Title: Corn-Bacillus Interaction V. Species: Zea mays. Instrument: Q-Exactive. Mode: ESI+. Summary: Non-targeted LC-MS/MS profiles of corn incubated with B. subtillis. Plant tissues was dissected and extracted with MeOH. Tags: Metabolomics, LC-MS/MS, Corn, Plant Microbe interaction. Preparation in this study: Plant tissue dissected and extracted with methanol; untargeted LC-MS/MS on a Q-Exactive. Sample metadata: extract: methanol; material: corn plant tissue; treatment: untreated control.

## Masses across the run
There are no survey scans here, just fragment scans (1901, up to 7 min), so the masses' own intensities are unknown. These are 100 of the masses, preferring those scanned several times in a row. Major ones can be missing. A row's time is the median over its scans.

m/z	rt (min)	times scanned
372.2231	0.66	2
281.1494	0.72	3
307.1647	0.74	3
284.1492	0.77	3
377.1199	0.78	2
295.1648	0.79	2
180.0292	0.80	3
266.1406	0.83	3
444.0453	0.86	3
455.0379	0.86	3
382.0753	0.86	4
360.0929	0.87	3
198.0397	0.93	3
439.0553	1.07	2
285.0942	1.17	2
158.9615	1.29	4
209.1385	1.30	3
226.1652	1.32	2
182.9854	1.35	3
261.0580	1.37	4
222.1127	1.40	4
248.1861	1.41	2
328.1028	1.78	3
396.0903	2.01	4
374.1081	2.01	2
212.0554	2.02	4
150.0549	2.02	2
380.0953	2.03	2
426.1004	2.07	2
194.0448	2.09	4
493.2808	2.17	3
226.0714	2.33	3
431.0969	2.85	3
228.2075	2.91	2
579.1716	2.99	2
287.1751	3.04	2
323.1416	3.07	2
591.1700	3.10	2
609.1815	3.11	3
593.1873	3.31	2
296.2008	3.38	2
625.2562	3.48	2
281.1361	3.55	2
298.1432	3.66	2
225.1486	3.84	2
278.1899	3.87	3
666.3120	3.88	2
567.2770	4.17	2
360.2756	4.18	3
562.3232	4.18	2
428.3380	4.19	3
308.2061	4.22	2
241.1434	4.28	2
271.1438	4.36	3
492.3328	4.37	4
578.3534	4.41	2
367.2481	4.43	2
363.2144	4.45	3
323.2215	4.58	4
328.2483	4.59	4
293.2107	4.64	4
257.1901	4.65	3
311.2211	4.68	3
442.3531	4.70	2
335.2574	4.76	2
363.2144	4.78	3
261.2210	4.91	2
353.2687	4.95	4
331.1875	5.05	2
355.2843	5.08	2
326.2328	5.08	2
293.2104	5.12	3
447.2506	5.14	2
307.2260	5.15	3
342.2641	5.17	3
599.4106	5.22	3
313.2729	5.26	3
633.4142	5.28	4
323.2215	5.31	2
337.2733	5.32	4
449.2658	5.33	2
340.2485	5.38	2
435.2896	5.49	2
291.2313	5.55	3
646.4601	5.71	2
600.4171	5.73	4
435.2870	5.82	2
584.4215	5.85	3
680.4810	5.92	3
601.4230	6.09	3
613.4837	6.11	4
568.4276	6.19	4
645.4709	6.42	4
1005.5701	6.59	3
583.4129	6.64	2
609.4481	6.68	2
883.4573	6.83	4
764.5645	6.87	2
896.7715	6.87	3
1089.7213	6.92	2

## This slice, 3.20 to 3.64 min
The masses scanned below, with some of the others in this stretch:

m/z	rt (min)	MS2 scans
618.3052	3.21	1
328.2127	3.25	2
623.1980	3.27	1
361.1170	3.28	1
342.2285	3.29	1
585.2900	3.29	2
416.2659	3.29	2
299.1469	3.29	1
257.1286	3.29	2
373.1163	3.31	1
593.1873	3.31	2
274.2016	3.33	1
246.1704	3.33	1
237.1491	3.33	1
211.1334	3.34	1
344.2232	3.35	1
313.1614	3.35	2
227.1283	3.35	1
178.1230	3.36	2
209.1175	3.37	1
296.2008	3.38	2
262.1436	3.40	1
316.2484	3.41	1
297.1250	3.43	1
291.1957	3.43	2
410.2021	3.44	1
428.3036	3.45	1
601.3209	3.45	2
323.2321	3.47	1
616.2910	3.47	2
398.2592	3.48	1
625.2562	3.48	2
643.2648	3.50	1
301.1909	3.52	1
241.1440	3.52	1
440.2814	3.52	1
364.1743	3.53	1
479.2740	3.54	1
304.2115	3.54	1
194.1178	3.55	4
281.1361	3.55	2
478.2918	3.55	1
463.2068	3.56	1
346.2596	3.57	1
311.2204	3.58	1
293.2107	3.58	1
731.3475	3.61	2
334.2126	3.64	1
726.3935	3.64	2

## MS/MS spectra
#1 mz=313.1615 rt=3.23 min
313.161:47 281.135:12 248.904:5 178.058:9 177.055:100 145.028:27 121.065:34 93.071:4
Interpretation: Ion formula probably C14H26NaO6+.

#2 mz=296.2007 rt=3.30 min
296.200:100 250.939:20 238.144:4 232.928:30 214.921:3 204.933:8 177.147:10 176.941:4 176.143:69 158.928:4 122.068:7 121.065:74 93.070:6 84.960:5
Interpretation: Ion formula probably C20H26NO+. Estimated probability 0.81.
Annotated peaks:
- m/z 93.070 C7H9+
- m/z 121.065 C8H9O+ (loss of C12H17N)
- m/z 176.143 C12H18N+ (loss of C8H8O)
- m/z 296.200 C20H26NO+ (precursor)

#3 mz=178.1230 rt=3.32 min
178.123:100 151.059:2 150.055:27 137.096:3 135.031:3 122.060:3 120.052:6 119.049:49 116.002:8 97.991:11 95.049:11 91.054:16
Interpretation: Composition C11H16NO+; not identified further. Estimated probability 0.96.
Annotated peaks:
- m/z 91.054 C7H7+ (loss of C4H9NO)
- m/z 95.049 C6H7O+ (loss of C5H9N)
- m/z 119.049 C8H7O+ (loss of C3H9N)
- m/z 122.060 C7H8NO+ (loss of C4H8)
- m/z 137.096 C9H13O+ (loss of C2H3N)
- m/z 178.123 C11H16NO+ (precursor)

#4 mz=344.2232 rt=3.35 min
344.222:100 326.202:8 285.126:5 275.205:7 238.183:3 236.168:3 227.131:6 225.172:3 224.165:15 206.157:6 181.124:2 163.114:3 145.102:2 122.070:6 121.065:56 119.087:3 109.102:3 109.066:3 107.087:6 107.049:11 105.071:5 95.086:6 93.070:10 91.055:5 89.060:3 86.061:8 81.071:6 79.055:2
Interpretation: Ion formula probably C21H30NO3+. This scan alone may not settle the call. Estimated probability 0.73.
Annotated peaks:
- m/z 79.055 C6H7+
- m/z 81.071 C6H9+
- m/z 86.061 C4H8NO+
- m/z 91.055 C7H7+
- m/z 93.070 C7H9+
- m/z 95.086 C7H11+
- m/z 105.071 C8H9+
- m/z 107.049 C7H7O+
- m/z 107.087 C8H11+
- m/z 109.102 C8H13+
- m/z 119.087 C9H11+
- m/z 121.065 C8H9O+
- m/z 224.165 C13H22NO2+ (loss of C8H8O)
- m/z 227.131 C15H17NO+•
- m/z 344.222 C21H30NO3+ (precursor)

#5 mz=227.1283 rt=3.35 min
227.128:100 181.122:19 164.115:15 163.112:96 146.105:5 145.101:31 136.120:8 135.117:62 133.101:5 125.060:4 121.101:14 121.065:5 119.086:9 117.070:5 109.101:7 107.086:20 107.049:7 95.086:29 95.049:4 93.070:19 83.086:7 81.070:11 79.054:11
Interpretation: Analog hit: Piliformic-acid | CCCCCC=C(C(=O)O)C(C)C(=O)O | [M+H]+ | delta +12.0000 | +C. So [M+H]+ of C12H18O4. The formula is firmer than the structure.
Annotated peaks:
- m/z 95.086 C7H11+ (loss of C5H8O4)
- m/z 107.086 C8H11+ (loss of C4H8O4)
- m/z 117.070 C9H9+
- m/z 119.086 C9H11+ (loss of C3H8O4)
- m/z 121.065 C8H9O+ (loss of C4H10O3)
- m/z 133.101 C10H13+ (loss of C2H6O4)
- m/z 135.117 C10H15+ (loss of C2H4O4)
- m/z 145.101 C11H13+
- m/z 163.112 C11H15O+ (loss of CH2O2 + H2O)
- m/z 227.128 C12H19O4+ (precursor)

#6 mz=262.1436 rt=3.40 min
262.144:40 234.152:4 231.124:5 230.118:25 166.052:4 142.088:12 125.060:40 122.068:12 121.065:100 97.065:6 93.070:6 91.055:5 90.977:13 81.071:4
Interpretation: C15H20NO3+; most likely C15H19NO3 as [M+H]+. No structure assigned. Estimated probability 0.86.
Annotated peaks:
- m/z 81.071 C6H9+ (loss of C9H11NO3)
- m/z 91.055 C7H7+ (loss of C8H13NO3)
- m/z 93.070 C7H9+ (loss of C8H11NO3)
- m/z 97.065 C6H9O+ (loss of C9H11NO2)
- m/z 121.065 C8H9O+ (loss of C7H11NO2)
- m/z 125.060 C7H9O2+ (loss of C8H11NO)
- m/z 230.118 C14H16NO2+ (loss of CH4O)
- m/z 262.144 C15H20NO3+ (precursor)

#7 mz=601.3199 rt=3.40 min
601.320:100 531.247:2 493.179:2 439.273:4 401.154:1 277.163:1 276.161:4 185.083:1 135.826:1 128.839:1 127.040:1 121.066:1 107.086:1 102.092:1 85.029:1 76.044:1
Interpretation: Small ions: 127.040 C6H7O3+, 121.066 C8H9O+, 107.086 C8H11+, 102.092 C5H12NO+, 85.029 C4H5O2+.

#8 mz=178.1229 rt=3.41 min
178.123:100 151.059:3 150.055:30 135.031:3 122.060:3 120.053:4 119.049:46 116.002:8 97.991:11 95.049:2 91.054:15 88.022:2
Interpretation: Composition C11H16NO+; not identified further. Estimated probability 0.96.
Annotated peaks:
- m/z 91.054 C7H7+ (loss of C4H9NO)
- m/z 95.049 C6H7O+ (loss of C5H9N)
- m/z 119.049 C8H7O+ (loss of C3H9N)
- m/z 122.060 C7H8NO+ (loss of C4H8)
- m/z 178.123 C11H16NO+ (precursor)

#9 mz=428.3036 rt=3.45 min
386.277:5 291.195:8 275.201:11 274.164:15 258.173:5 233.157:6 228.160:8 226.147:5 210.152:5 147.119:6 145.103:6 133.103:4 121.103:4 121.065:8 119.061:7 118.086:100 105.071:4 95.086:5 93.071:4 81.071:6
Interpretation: Small ions: 118.086 C5H12NO2+, 81.071 C6H9+.

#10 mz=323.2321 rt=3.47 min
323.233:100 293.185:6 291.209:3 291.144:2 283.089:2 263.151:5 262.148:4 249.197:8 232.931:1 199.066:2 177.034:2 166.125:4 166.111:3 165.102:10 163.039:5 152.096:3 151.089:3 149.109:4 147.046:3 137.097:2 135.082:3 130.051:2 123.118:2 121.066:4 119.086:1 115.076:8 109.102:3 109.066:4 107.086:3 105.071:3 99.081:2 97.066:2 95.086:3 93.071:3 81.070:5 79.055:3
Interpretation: Small ions: 137.097 C9H13O+, 130.051 C5H8NO3+, 123.118 C9H15+, 119.086 C9H11+, 109.102 C8H13+, 107.086 C8H11+, 105.071 C8H9+, 99.081 C6H11O+, 97.066 C6H9O+, 95.086 C7H11+, 93.071 C7H9+, 81.070 C6H9+, 79.055 C6H7+. Formula candidates: C18H31N2O3+ 0.16.

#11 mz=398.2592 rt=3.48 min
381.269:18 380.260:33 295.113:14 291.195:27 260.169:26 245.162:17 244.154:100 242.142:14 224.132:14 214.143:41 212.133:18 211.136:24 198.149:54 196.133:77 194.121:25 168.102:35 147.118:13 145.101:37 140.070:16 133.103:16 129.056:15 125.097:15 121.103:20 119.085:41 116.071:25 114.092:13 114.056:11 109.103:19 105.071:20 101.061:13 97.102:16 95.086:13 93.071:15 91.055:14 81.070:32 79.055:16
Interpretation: Small ions: 145.101 C11H13+, 119.085 C9H11+, 116.071 C5H10NO2+, 114.092 C6H12NO+, 114.056 C5H8NO2+, 97.102 C7H13+, 95.086 C7H11+, 93.071 C7H9+, 91.055 C7H7+, 81.070 C6H9+, 79.055 C6H7+.

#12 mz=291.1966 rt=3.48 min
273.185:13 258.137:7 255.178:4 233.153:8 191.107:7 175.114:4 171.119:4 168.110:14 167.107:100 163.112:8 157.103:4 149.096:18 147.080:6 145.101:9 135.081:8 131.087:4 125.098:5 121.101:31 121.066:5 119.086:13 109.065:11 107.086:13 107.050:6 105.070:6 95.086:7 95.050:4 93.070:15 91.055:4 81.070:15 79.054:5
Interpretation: Composition C18H27O3+; not identified further. Estimated probability 1.00.
Annotated peaks:
- m/z 79.054 C6H7+
- m/z 81.070 C6H9+
- m/z 93.070 C7H9+ (loss of C11H18O3)
- m/z 95.050 C6H7O+ (loss of C12H20O2)
- m/z 95.086 C7H11+ (loss of C11H16O3)
- m/z 105.070 C8H9+ (loss of C10H18O3)
- m/z 107.086 C8H11+ (loss of C10H16O3)
- m/z 109.065 C7H9O+ (loss of C11H18O2)
- m/z 119.086 C9H11+ (loss of C9H16O3)
- m/z 135.081 C9H11O+ (loss of C9H16O2)
- m/z 145.101 C11H13+ (loss of C7H14O3)
- m/z 147.080 C10H11O+ (loss of C8H16O2)
- m/z 149.096 C10H13O+ (loss of C8H14O2)
- m/z 163.112 C11H15O+ (loss of C7H12O2)
- m/z 167.107 C10H15O2+ (loss of C8H12O)
- m/z 191.107 C12H15O2+ (loss of C6H12O)
- m/z 233.153 C15H21O2+ (loss of C3H6O)
- m/z 273.185 C18H25O2+ (loss of H2O)

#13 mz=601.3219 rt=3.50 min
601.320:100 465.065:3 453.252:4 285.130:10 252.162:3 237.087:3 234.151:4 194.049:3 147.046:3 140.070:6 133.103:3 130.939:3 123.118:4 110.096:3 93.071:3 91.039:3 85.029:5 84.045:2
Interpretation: Small ions: 110.096 C7H12N+, 93.071 C7H9+, 91.039 C3H7O3+, 85.029 C4H5O2+, 84.045 C4H6NO+. Commonly read as 84.045 (glutamate or glutamine fragment), though other structures fit.

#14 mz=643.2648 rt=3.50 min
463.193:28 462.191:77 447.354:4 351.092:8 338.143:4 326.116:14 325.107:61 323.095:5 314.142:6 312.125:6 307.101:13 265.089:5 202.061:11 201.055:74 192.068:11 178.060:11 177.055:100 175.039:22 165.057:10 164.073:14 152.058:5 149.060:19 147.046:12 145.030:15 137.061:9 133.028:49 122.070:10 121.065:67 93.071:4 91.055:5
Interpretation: Tentatively Cannabisin E, COc1cc(C(O)C(Oc2ccc(C=CC(=O)NCCc3ccc(O)cc3)cc2OC)C(=O)NCCc2ccc(O)cc2)ccc1O (C36H38N2O9, [M+H]+). Estimated probability 0.59.
Annotated peaks:
- m/z 91.055 C7H7+
- m/z 93.071 C7H9+
- m/z 121.065 C8H9O+
- m/z 133.028 C8H5O2+
- m/z 149.060 C9H9O2+
- m/z 175.039 C10H7O3+
- m/z 177.055 C10H9O3+
- m/z 192.068 C13H8N2+•
- m/z 201.055 C12H9O3+
- m/z 202.061 C12H10O3+•
- m/z 307.101 C12H19O9+
- m/z 325.107 C19H17O5+
- m/z 326.116 C22H16NO2+
- m/z 338.143 C13H24NO9+
- m/z 462.191 C27H28NO6+ (loss of C9H11NO3)
Structure candidates for C36H38N2O9 [M+H]+, most likely first:
- 59% Cannabisin E, COc1cc(C(O)C(Oc2ccc(C=CC(=O)NCCc3ccc(O)cc3)cc2OC)C(=O)NCCc2ccc(O)cc2)ccc1O
- 11% COc1cc(C=CC(=O)NCCc2ccc(O)cc2)cc(OC(C(=O)NCCc2ccc(O)cc2)C(O)c2ccc(O)c(OC)c2)c1
- 30% something else

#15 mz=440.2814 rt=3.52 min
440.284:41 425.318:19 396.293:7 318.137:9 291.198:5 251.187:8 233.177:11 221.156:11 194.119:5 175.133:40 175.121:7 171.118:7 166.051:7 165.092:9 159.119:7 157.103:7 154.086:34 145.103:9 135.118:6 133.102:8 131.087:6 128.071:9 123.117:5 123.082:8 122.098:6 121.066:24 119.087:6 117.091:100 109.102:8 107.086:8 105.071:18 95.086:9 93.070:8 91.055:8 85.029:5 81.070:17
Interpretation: Small ions: 171.118 C13H15+, 165.092 C10H13O2+, 128.071 C6H10NO2+, 123.117 C9H15+, 109.102 C8H13+, 107.086 C8H11+, 105.071 C8H9+, 95.086 C7H11+, 93.070 C7H9+, 91.055 C7H7+, 85.029 C4H5O2+, 81.070 C6H9+.

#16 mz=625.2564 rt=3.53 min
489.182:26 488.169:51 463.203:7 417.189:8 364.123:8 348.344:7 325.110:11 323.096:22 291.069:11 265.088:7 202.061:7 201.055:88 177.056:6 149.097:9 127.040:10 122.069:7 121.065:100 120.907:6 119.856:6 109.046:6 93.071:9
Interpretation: Elutes with scan 14, and together they fit one molecule, C36H38N2O9, as [M+H]+ there and [M+H-H2O]+ here. So this ion is probably C36H37N2O8+.
Annotated peaks:
- m/z 93.071 C7H9+
- m/z 121.065 C8H9O+
- m/z 149.097 C10H13O+
- m/z 201.055 C12H9O3+
- m/z 323.096 C22H13NO2+•
- m/z 325.110 C22H15NO2+•
- m/z 417.189 C23H29O7+
- m/z 463.203 C30H27N2O3+ (loss of C6H10O5)
- m/z 488.169 C28H26NO7+ (loss of C8H11NO)
- m/z 489.182 C31H25N2O4+ (loss of C5H12O4)
Structure candidates for C36H36N2O8 [M+H]+, most likely first:
- 10% Cannabisin D, COc1cc(C2c3cc(O)c(OC)cc3C=C(C(=O)NCCc3ccc(O)cc3)C2C(=O)NCCc2ccc(O)cc2)ccc1O
- 9% Grossamide or its isomer, COc1cc(C2Oc3c(OC)cc(C=CC(=O)NCCc4ccc(O)cc4)cc3C2C(=O)NCCc2ccc(O)cc2)ccc1O
- 5% Heliotropamide, COc1cc(C=C2C(=O)N(CCc3ccc(O)cc3)C(c3ccc(O)c(OC)c3)C2C(=O)NCCc2ccc(O)cc2)ccc1O
- 5% COc1cc(C=C(C(=O)NCCc2ccc(O)cc2)C(=Cc2ccc(O)c(OC)c2)C(=O)NCCc2ccc(O)cc2)ccc1O
- 5% COc1cc(C2c3cc(O)c(OC)cc3C(=CC(=O)NCCc3ccc(O)cc3)C2C(=O)NCCc2ccc(O)cc2)ccc1O
- 66% something else

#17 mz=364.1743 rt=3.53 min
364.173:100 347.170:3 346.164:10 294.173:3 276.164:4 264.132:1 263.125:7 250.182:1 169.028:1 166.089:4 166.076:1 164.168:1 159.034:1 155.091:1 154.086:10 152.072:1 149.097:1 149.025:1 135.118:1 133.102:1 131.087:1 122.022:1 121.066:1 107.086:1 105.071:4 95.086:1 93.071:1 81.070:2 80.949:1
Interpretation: Losses from the precursor: H2O to 346.164. Small ions: 149.097 C10H13O+, 133.102 C10H13+, 121.066 C8H9O+, 107.086 C8H11+, 105.071 C8H9+, 95.086 C7H11+, 93.071 C7H9+, 81.070 C6H9+.

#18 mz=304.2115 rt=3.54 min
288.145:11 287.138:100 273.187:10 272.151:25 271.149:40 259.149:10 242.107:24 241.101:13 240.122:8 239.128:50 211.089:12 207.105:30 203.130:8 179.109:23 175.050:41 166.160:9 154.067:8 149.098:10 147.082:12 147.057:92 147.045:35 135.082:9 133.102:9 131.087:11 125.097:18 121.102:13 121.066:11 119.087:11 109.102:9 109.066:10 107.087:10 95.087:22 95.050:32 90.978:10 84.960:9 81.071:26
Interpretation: Small ions: 125.097 C8H13O+, 107.087 C8H11+, 95.087 C7H11+, 95.050 C6H7O+, 81.071 C6H9+.

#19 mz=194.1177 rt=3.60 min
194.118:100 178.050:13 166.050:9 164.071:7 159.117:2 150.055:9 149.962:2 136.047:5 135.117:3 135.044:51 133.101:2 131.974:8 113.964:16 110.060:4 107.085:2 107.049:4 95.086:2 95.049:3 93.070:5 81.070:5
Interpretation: C11H16NO2+; most likely C11H15NO2 as [M+H]+. No structure assigned. Estimated probability 0.72.
Annotated peaks:
- m/z 81.070 C6H9+ (loss of C5H7NO2)
- m/z 93.070 C7H9+ (loss of C4H7NO2)
- m/z 95.049 C6H7O+ (loss of C5H9NO)
- m/z 95.086 C7H11+ (loss of C4H5NO2)
- m/z 107.049 C7H7O+ (loss of C4H9NO)
- m/z 107.085 C8H11+ (loss of C3H5NO2)
- m/z 110.060 C6H8NO+ (loss of C5H8O)
- m/z 133.101 C10H13+ (loss of CH3NO2)
- m/z 135.044 C8H7O2+ (loss of C3H9N)
- m/z 135.117 C10H15+ (loss of CHNO2)
- m/z 150.055 C8H8NO2+ (loss of C3H8)
- m/z 164.071 C9H10NO2+ (loss of C2H6)
- m/z 194.118 C11H16NO2+ (precursor)

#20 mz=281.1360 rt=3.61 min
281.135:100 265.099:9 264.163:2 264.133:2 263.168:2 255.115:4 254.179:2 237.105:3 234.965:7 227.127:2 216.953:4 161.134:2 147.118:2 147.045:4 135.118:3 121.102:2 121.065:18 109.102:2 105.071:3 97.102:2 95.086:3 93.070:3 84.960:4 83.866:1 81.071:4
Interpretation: C13H22NaO5+; most likely C13H22O5 as [M+Na]+. No structure assigned. This scan alone may not settle the call. Estimated probability 0.82.
Annotated peaks:
- m/z 81.071 C6H9+
- m/z 93.070 C7H9+ (loss of C6H13NaO5)
- m/z 95.086 C7H11+ (loss of C6H11NaO5)
- m/z 97.102 C7H13+ (loss of C6H9NaO5)
- m/z 105.071 C8H9+
- m/z 109.102 C8H13+ (loss of C5H9NaO5)
- m/z 121.065 C8H9O+
- m/z 135.118 C10H15+ (loss of C3H7NaO5)
- m/z 227.127 C12H19O4+ (loss of CH3NaO)
- m/z 281.135 C13H22NaO5+ (precursor)

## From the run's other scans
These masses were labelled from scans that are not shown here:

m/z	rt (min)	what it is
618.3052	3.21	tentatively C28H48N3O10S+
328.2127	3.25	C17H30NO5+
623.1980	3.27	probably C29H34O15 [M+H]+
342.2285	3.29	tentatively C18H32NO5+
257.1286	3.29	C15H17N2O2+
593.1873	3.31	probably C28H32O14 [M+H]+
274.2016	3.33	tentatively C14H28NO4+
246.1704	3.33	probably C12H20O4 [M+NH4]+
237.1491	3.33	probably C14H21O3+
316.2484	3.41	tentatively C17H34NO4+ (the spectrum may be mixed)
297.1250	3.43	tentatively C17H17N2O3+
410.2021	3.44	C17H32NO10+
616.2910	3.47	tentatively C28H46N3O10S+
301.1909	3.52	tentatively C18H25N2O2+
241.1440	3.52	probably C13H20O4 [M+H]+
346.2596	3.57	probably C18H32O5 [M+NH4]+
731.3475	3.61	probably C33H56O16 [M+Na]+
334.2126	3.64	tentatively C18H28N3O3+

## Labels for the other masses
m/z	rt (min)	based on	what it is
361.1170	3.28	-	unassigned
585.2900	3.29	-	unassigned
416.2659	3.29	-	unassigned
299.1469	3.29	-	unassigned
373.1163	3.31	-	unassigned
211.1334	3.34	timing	probably [M+H-H2O]+ of the molecule that gives 246.1704 (C12H20O4)
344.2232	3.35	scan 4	tentatively C21H30NO3+
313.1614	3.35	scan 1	tentatively C14H26NaO6+
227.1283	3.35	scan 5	probably C12H18O4 [M+H]+
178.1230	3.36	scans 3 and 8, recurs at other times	C11H16NO+ (perhaps background, or a peak's tail)
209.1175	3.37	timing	probably [M+H-H2O]+ of the molecule that gives 227.1283 (C12H18O4)
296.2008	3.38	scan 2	tentatively C20H26NO+
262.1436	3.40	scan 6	probably C15H19NO3 [M+H]+
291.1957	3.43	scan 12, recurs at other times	C18H27O3+ (perhaps background, or a peak's tail)
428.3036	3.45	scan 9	unassigned
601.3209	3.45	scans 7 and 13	unassigned
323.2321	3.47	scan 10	unassigned
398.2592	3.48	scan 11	unassigned
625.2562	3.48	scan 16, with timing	probably [M+H-H2O]+ of the molecule that gives 643.2648 (tentatively Cannabisin E)
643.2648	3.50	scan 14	tentatively Cannabisin E, C36H38N2O9 [M+H]+
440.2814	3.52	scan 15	unassigned
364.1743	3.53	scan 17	unassigned
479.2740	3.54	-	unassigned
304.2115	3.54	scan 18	unassigned
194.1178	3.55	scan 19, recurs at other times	probably C11H15NO2 [M+H]+ (perhaps background, or a peak's tail)
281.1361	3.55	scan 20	probably C13H22O5 [M+Na]+
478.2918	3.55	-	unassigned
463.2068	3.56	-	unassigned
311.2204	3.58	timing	probably [M+H-H2O]+ of the molecule that gives 346.2596 (C18H32O5)
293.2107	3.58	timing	probably [M+H-2H2O]+ of the molecule that gives 346.2596 (C18H32O5)
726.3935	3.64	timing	probably [M+NH4]+ of the molecule that gives 731.3475 (C33H56O16)

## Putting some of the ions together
- At 3.33 min, 2 masses probably come from one molecule, C12H20O4: 246.1704 [M+NH4]+ and 211.1334 [M+H-H2O]+.
- At 3.35 min, 2 masses probably come from one molecule, C12H18O4: 227.1283 [M+H]+ and 209.1175 [M+H-H2O]+.
- At 3.50 min, 2 masses probably come from one molecule, tentatively Cannabisin E (C36H38N2O9): 643.2648 [M+H]+ and 625.2562 [M+H-H2O]+.
- At 3.57 min, 3 masses probably come from one molecule, C18H32O5: 346.2596 [M+NH4]+, 311.2204 [M+H-H2O]+ and 293.2107 [M+H-2H2O]+.
- At 3.61 min, 2 masses probably come from one molecule, C33H56O16: 731.3475 [M+Na]+ and 726.3935 [M+NH4]+.